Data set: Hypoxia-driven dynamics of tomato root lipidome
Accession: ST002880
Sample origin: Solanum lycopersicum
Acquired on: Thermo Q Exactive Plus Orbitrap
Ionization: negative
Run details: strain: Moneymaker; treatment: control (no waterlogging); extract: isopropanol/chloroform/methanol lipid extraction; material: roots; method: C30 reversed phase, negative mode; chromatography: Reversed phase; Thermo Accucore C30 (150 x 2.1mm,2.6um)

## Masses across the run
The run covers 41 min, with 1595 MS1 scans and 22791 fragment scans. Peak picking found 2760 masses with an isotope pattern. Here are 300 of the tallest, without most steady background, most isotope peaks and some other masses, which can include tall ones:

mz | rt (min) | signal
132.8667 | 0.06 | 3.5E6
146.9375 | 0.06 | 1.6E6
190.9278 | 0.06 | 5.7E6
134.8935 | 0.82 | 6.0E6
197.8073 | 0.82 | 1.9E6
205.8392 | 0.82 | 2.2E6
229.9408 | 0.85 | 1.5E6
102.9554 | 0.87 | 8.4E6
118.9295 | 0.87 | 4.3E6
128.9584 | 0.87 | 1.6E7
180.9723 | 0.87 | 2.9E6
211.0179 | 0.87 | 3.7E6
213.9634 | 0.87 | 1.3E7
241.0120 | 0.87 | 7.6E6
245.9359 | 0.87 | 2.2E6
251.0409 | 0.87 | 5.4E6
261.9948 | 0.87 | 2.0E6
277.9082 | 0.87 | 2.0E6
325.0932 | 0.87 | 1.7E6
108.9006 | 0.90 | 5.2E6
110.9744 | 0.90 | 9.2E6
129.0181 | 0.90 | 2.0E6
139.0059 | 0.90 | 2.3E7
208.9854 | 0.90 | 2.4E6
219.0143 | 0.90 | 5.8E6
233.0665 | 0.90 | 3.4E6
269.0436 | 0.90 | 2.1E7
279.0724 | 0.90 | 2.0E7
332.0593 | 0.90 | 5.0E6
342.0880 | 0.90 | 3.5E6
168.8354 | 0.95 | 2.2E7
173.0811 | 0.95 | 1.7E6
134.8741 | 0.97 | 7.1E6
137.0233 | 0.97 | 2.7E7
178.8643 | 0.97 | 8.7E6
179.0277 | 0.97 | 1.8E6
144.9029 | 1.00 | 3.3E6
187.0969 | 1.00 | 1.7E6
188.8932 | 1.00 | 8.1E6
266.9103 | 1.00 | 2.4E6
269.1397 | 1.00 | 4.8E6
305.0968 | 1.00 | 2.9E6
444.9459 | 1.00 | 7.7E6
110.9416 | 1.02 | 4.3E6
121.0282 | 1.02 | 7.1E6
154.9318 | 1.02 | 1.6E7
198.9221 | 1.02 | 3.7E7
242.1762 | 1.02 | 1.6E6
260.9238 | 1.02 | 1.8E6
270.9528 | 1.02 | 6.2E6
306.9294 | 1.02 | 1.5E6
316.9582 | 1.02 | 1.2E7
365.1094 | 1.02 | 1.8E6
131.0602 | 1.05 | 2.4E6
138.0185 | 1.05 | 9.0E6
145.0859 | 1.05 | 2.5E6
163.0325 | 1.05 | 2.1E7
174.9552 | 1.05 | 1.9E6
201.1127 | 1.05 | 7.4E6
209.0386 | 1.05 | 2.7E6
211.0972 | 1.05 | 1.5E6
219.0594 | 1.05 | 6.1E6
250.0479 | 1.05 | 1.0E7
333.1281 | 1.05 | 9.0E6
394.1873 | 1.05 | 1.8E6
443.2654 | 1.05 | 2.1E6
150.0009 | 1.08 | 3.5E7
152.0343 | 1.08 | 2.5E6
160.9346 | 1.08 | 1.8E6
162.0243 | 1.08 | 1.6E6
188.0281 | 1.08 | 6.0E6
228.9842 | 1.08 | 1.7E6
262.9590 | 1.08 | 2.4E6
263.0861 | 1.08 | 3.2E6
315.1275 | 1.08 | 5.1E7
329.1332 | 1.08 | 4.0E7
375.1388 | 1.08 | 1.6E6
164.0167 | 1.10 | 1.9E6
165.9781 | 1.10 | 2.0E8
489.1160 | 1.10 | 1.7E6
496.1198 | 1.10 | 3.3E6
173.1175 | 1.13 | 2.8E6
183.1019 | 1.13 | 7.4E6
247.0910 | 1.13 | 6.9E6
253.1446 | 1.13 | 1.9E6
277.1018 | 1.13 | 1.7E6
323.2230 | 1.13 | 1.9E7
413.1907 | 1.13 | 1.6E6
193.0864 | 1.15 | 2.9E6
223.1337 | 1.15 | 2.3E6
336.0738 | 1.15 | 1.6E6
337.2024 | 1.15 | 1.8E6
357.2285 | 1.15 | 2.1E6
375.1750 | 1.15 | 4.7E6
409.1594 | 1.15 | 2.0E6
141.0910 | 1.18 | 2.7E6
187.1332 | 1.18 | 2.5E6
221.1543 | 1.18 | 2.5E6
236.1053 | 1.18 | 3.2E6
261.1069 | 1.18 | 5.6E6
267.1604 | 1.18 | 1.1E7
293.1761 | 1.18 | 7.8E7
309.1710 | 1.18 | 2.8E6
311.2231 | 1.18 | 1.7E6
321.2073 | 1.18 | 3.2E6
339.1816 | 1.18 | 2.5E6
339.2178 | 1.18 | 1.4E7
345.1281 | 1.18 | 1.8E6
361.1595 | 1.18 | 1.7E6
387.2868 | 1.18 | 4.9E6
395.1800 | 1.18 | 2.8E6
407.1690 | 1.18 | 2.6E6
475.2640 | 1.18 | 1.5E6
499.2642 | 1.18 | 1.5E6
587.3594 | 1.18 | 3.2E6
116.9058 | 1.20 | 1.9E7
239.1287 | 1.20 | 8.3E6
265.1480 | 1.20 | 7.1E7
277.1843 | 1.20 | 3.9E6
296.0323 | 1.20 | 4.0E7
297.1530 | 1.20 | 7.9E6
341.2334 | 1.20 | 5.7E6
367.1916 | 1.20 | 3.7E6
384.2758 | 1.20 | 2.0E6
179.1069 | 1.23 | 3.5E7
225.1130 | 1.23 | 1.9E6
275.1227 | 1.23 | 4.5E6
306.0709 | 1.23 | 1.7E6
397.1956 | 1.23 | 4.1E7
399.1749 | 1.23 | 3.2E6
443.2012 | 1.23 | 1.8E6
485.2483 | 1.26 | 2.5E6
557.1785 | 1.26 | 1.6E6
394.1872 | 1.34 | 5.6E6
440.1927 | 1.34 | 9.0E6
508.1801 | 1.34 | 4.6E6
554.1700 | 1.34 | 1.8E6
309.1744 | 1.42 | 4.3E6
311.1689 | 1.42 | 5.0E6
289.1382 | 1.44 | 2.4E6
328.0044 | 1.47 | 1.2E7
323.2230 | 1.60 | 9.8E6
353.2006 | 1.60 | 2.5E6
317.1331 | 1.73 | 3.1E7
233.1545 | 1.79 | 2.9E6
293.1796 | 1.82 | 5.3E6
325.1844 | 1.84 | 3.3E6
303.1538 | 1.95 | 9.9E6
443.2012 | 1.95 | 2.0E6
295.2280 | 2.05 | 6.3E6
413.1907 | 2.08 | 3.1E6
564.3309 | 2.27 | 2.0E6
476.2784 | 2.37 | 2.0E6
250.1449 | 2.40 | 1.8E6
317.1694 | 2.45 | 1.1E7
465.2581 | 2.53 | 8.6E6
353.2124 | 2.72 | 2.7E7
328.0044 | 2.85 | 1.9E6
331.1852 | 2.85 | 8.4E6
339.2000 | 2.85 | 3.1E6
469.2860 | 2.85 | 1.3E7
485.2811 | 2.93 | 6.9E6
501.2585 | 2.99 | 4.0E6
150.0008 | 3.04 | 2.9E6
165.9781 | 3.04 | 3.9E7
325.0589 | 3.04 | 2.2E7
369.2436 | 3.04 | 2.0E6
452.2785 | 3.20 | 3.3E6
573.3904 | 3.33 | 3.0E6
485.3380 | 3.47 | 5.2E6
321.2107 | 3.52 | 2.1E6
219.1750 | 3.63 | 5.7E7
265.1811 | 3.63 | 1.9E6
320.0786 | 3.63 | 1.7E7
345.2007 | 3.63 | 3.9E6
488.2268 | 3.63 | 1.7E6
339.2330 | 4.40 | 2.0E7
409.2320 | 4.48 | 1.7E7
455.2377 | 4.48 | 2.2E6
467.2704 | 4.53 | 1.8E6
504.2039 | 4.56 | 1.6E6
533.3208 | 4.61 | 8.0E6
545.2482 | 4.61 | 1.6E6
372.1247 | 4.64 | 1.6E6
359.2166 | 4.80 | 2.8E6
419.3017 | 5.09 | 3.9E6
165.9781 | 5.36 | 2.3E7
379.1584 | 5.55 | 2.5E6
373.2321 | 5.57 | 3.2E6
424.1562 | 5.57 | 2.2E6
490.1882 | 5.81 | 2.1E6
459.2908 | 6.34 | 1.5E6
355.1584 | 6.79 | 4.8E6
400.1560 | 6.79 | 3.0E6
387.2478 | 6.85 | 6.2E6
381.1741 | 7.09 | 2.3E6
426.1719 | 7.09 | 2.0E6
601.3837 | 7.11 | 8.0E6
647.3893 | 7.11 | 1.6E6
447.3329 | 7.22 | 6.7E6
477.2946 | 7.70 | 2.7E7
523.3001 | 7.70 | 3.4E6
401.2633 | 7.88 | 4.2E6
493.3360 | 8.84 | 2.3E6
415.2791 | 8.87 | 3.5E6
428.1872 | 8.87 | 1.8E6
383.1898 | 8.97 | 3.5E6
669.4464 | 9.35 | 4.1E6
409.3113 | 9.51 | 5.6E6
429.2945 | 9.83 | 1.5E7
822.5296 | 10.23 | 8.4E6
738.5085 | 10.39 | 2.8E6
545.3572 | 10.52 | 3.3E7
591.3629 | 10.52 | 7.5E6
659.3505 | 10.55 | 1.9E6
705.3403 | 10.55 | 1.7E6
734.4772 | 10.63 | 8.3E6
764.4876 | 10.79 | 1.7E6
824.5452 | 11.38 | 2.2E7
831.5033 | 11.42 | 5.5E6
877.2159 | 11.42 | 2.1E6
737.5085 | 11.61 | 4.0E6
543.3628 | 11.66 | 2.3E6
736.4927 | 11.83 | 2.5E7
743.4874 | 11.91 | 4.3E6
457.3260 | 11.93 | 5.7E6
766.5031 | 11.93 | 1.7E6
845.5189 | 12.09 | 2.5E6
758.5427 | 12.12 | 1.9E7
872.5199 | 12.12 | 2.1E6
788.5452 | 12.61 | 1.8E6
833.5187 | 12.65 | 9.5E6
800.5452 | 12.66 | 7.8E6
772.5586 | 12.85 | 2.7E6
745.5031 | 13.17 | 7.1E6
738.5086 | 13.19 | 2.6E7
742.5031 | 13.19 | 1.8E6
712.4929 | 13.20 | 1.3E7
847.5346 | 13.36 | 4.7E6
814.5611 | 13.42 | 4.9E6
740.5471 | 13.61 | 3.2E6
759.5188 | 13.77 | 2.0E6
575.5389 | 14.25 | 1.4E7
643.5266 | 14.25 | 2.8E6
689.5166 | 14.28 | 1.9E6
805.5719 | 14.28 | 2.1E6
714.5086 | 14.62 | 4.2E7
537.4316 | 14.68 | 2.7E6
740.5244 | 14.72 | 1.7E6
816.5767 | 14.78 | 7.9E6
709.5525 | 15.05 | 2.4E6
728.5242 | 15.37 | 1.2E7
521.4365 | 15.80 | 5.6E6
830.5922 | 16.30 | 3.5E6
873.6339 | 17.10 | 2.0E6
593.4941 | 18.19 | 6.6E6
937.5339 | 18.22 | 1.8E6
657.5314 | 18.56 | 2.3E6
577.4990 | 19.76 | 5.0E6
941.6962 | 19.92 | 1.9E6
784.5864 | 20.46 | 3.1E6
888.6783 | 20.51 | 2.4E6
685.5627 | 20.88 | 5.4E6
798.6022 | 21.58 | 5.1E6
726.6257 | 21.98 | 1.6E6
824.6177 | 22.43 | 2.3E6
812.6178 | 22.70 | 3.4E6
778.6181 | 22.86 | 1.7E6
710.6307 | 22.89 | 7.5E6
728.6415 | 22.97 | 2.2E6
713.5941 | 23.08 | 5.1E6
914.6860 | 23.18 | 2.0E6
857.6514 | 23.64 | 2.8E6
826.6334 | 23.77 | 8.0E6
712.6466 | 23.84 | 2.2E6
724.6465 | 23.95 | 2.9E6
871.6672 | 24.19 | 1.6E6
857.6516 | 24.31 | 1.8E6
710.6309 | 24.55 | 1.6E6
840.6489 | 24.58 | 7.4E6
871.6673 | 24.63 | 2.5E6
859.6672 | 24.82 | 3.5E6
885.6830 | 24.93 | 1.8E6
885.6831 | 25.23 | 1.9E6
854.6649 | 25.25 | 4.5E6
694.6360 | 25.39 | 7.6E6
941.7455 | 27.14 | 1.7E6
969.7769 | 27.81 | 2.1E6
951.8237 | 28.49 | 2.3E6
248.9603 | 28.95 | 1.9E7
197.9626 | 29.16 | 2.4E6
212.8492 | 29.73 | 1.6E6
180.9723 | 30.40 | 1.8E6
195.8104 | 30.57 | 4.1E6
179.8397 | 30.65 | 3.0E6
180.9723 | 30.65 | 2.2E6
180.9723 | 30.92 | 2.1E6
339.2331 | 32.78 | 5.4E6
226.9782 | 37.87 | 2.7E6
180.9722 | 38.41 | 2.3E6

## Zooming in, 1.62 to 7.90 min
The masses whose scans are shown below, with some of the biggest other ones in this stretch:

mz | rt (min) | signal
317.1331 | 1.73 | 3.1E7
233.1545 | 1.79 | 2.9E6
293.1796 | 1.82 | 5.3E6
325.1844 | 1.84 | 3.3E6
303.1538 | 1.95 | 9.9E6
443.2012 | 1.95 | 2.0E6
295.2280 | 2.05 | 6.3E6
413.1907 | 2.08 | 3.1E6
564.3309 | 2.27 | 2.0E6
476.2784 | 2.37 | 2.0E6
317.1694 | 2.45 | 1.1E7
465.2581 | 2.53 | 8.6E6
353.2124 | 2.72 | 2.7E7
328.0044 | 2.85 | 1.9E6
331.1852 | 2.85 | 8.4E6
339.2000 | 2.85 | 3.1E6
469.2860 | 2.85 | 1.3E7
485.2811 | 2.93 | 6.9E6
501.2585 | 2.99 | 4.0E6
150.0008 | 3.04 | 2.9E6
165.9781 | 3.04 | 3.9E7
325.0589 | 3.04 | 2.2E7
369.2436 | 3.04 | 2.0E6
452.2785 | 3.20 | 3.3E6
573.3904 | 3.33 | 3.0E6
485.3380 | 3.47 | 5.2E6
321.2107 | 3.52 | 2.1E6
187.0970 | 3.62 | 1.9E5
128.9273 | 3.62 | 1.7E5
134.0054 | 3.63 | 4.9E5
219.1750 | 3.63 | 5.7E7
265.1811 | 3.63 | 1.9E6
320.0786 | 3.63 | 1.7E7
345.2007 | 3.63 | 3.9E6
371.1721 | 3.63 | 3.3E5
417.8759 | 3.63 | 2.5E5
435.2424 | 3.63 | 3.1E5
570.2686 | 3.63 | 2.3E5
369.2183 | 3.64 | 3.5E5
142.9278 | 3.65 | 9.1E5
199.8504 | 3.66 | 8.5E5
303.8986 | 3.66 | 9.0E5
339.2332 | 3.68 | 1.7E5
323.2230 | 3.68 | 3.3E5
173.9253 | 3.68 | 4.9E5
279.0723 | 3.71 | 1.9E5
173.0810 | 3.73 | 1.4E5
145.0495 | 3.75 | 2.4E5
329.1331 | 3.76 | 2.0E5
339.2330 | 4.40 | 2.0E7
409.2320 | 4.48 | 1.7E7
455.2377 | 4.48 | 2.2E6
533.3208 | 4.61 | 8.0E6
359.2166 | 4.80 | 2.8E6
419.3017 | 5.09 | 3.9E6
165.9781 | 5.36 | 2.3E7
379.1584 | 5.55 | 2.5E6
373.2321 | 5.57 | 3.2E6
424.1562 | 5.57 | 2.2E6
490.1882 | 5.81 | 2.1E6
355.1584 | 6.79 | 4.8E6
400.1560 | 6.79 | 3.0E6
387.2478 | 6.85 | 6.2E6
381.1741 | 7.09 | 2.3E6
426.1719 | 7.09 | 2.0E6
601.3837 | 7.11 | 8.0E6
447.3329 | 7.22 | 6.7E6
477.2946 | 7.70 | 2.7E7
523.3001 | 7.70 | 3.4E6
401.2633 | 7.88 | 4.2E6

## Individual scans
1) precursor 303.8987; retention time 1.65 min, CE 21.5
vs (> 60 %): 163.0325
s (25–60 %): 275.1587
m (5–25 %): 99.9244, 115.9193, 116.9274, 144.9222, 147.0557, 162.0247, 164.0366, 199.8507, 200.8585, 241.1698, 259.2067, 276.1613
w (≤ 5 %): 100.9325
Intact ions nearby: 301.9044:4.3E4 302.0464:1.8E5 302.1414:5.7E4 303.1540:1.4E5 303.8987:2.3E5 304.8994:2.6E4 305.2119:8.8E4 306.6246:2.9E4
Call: Likely inorganic or metal-containing ion.

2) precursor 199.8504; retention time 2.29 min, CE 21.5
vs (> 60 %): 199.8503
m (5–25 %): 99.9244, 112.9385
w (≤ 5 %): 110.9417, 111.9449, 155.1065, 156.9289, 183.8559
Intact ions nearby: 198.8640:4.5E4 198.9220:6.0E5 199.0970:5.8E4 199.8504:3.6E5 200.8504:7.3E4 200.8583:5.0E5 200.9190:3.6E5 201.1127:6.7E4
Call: Likely inorganic or metal-containing ion.

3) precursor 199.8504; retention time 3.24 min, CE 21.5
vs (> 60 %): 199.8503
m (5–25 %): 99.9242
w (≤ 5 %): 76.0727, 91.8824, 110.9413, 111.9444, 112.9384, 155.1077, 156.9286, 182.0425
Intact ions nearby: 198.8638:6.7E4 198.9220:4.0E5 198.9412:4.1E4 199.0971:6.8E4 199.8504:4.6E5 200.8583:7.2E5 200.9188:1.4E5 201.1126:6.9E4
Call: Likely inorganic or metal-containing ion.

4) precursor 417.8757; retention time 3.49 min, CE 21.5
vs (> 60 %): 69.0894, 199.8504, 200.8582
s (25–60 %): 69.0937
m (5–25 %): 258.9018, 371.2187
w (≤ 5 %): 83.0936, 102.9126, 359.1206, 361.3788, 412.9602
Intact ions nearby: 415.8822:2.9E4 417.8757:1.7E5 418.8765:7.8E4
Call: Likely inorganic or metal-containing ion.

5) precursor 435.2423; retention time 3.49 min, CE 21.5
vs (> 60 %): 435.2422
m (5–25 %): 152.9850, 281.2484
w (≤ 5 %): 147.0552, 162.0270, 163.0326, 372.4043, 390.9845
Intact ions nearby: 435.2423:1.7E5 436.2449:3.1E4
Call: Tentative composition C21H39O7S-. A better scan would help confirm this.
Fragment ions: 435.2422: C21H39O7S- (precursor); 281.2484: C18H33O2-

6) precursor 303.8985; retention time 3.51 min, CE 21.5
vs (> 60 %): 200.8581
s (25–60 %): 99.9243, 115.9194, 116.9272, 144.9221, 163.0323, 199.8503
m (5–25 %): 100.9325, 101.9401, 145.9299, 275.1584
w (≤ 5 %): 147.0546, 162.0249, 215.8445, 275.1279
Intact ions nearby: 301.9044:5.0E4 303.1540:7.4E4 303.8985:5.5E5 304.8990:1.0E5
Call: Likely inorganic or metal-containing ion.

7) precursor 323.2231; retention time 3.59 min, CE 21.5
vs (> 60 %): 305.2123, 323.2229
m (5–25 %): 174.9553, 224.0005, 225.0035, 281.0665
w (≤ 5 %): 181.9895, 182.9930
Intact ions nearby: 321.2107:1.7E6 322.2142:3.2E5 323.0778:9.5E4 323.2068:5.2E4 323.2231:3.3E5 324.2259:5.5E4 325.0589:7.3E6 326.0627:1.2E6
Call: Ion formula C19H31O4-; adduct and structure open.
Fragment ions: 323.2229: C19H31O4- (precursor); 305.2123: C19H29O3-

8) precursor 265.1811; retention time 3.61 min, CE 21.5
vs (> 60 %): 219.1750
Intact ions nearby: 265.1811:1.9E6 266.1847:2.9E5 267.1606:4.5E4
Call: Ion formula C16H25O3-; adduct and structure open.
Fragment ions: 219.1750: C15H23O-

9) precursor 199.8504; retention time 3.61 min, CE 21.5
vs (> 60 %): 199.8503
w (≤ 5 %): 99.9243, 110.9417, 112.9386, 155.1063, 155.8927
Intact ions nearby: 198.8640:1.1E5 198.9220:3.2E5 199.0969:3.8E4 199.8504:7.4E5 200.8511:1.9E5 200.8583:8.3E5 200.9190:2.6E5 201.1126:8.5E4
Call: Likely inorganic or metal-containing ion.

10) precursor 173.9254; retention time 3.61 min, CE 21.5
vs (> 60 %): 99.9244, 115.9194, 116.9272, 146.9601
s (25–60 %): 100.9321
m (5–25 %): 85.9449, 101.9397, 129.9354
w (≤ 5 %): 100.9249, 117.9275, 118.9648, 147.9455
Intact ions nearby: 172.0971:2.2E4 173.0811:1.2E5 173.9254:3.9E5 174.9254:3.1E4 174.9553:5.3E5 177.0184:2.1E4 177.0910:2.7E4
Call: Likely inorganic or metal-containing ion.

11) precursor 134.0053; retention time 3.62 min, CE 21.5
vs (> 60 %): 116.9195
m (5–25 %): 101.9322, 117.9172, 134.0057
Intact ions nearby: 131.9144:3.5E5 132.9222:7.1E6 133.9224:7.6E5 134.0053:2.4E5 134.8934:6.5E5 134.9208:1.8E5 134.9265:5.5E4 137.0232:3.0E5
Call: Likely inorganic or metal-containing ion. The spectrum may be mixed.

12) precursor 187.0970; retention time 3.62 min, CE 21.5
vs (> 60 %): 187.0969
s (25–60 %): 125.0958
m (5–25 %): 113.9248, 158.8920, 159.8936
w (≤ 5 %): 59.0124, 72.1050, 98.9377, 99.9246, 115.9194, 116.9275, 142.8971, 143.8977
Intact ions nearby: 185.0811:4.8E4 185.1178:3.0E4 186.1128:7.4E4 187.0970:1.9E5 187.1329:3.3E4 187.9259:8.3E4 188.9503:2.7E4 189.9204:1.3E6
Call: Likely inorganic or metal-containing ion. A better scan would help confirm this.

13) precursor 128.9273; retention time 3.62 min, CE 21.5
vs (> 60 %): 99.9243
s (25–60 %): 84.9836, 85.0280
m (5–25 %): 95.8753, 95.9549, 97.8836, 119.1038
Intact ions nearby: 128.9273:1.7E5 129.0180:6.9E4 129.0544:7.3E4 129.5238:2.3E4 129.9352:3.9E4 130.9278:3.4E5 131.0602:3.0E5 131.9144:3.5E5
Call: Likely inorganic or metal-containing ion. A better scan would help confirm this.

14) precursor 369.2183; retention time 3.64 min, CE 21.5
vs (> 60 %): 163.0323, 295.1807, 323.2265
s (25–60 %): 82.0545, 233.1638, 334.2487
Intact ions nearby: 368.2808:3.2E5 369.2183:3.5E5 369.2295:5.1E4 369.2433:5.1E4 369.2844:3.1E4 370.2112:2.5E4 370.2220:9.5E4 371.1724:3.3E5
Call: Tentative composition C22H29N2O3-. A better scan would help confirm this.

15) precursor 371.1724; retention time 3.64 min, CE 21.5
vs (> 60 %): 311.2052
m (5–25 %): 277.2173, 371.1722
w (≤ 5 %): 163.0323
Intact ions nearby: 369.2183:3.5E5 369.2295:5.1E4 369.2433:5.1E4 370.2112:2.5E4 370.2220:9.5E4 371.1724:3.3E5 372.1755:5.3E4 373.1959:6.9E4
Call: Candidate ion formulas, none certain: C19H31O3S2-, score 0.35.

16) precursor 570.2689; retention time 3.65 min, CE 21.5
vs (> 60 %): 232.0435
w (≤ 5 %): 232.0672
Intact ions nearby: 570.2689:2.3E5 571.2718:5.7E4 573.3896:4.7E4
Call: Tentative composition C24H45NO12P-.

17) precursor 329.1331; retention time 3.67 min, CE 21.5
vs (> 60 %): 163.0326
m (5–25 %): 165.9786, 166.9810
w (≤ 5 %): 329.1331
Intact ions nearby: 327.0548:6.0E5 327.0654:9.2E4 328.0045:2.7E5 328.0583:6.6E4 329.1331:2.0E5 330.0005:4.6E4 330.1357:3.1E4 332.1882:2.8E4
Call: Likely formula C18H22N2O2S ([M-H]-, ion C18H21N2O2S-).
Fragment ions: 329.1331: C18H21N2O2S- (precursor); 163.0326: C8H7N2S-

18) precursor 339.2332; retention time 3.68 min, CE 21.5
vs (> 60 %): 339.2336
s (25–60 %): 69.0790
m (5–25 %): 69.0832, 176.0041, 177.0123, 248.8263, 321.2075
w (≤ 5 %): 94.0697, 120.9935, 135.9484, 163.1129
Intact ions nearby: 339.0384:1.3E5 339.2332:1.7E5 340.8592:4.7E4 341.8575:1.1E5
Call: Ion formula C23H31O2-; adduct and structure open. A better scan would help confirm this.

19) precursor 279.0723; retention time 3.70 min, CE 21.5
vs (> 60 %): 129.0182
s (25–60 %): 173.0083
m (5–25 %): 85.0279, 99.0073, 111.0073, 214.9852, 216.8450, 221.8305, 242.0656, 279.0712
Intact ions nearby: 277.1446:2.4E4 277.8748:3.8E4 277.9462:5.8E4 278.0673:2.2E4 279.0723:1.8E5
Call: Ion formula C10H15O9-; adduct and structure open.

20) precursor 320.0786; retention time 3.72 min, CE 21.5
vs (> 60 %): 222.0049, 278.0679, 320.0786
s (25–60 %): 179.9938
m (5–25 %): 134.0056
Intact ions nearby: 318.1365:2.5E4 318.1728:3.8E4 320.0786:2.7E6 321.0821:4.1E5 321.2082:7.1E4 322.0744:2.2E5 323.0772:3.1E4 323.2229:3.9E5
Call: Tentative composition C16H18NO2S2-.
Fragment ions: 320.0786: C16H18NO2S2- (precursor); 278.0679: C14H16NOS2-; 222.0049: C10H8NOS2-; 179.9938: C8H6NS2-

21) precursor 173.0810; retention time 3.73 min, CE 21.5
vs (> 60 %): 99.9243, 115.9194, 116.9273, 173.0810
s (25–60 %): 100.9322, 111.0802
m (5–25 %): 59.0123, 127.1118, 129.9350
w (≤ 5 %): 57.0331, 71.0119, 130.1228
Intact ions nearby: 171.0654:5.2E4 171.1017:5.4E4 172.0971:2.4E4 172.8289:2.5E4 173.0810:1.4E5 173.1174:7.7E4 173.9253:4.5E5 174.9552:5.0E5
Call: Likely inorganic or metal-containing ion.

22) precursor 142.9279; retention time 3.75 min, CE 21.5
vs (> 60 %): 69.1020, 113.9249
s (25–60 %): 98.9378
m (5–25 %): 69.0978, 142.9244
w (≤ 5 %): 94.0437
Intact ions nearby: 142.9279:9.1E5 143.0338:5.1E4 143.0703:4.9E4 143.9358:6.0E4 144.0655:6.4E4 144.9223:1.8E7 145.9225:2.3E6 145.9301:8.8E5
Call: Likely inorganic or metal-containing ion. A better scan would help confirm this.

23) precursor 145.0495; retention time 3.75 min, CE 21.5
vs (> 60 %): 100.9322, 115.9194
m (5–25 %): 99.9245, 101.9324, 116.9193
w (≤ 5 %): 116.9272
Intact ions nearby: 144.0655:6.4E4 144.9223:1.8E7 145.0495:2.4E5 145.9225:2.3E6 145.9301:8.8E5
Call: Likely inorganic or metal-containing ion. The spectrum may be mixed.

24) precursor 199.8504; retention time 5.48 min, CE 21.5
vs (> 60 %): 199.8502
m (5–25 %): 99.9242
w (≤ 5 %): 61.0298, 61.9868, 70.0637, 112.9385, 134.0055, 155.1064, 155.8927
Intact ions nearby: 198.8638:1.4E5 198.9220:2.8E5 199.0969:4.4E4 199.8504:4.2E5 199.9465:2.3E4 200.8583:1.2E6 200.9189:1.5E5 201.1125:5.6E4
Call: Likely inorganic or metal-containing ion.

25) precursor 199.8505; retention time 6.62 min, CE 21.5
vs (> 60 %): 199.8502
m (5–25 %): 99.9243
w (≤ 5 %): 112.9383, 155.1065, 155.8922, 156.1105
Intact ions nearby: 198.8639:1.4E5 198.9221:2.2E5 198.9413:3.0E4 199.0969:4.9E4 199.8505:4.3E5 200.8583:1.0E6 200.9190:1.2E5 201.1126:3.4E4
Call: Likely inorganic or metal-containing ion.

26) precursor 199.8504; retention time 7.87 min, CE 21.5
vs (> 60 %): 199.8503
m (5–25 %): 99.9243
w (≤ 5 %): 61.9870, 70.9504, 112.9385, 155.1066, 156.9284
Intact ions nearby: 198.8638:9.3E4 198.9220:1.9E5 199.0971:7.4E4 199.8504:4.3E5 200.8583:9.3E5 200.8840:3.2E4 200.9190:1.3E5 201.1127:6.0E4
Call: Likely inorganic or metal-containing ion.

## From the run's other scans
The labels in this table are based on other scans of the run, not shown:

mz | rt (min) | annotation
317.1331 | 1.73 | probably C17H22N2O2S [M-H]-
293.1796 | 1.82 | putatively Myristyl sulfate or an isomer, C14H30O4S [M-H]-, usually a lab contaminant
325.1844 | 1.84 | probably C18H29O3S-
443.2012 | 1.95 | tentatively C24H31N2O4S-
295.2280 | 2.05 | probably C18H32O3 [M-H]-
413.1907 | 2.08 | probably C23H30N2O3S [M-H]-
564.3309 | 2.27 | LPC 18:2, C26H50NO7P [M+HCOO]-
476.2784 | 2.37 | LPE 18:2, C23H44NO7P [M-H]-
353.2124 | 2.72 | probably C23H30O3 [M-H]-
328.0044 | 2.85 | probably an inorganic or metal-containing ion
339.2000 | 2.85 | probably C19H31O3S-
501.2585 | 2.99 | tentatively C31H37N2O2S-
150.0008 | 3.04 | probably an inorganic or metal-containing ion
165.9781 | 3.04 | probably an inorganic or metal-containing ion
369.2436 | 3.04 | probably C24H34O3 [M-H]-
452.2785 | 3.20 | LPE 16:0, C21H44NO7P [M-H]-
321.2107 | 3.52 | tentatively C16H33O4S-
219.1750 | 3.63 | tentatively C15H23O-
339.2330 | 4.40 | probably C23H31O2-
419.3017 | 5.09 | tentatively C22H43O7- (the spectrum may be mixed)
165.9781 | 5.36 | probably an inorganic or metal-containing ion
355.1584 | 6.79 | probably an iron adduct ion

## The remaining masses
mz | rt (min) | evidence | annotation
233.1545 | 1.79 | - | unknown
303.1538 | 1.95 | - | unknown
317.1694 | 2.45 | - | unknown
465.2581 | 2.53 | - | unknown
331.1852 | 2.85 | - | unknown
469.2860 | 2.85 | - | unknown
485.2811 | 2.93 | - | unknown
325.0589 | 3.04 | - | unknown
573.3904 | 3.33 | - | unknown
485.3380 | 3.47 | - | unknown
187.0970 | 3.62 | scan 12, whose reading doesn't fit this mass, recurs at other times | unknown (perhaps background, or a peak's tail)
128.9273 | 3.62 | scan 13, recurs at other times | probably an inorganic or metal-containing ion (perhaps background, or a peak's tail)
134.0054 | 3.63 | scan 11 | probably an inorganic or metal-containing ion
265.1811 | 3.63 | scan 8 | C16H25O3-
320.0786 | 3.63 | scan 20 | tentatively C16H18NO2S2-
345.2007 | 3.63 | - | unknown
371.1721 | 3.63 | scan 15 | unknown
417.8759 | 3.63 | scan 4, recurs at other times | probably an inorganic or metal-containing ion (perhaps background, or a peak's tail)
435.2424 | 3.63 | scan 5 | tentatively C21H39O7S-
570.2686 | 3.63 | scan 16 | tentatively C24H45NO12P-
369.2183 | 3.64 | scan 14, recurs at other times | tentatively C22H29N2O3- (perhaps background, or a peak's tail)
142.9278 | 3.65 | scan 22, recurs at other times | probably an inorganic or metal-containing ion (perhaps background, or a peak's tail)
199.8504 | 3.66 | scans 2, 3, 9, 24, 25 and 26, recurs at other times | probably an inorganic or metal-containing ion (perhaps background, or a peak's tail)
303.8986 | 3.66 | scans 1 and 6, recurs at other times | probably an inorganic or metal-containing ion (perhaps background, or a peak's tail)
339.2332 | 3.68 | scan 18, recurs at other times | probably C23H31O2- (perhaps background, or a peak's tail)
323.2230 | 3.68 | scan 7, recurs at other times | C19H31O4- (perhaps background, or a peak's tail)
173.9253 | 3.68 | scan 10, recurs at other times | probably an inorganic or metal-containing ion (perhaps background, or a peak's tail)
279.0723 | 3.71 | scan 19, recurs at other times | probably C10H15O9- (perhaps background, or a peak's tail)
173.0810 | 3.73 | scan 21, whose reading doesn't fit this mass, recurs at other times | unknown (perhaps background, or a peak's tail)
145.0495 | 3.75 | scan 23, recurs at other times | probably an inorganic or metal-containing ion (perhaps background, or a peak's tail)
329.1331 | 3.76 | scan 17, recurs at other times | probably C18H22N2O2S [M-H]- (perhaps background, or a peak's tail)
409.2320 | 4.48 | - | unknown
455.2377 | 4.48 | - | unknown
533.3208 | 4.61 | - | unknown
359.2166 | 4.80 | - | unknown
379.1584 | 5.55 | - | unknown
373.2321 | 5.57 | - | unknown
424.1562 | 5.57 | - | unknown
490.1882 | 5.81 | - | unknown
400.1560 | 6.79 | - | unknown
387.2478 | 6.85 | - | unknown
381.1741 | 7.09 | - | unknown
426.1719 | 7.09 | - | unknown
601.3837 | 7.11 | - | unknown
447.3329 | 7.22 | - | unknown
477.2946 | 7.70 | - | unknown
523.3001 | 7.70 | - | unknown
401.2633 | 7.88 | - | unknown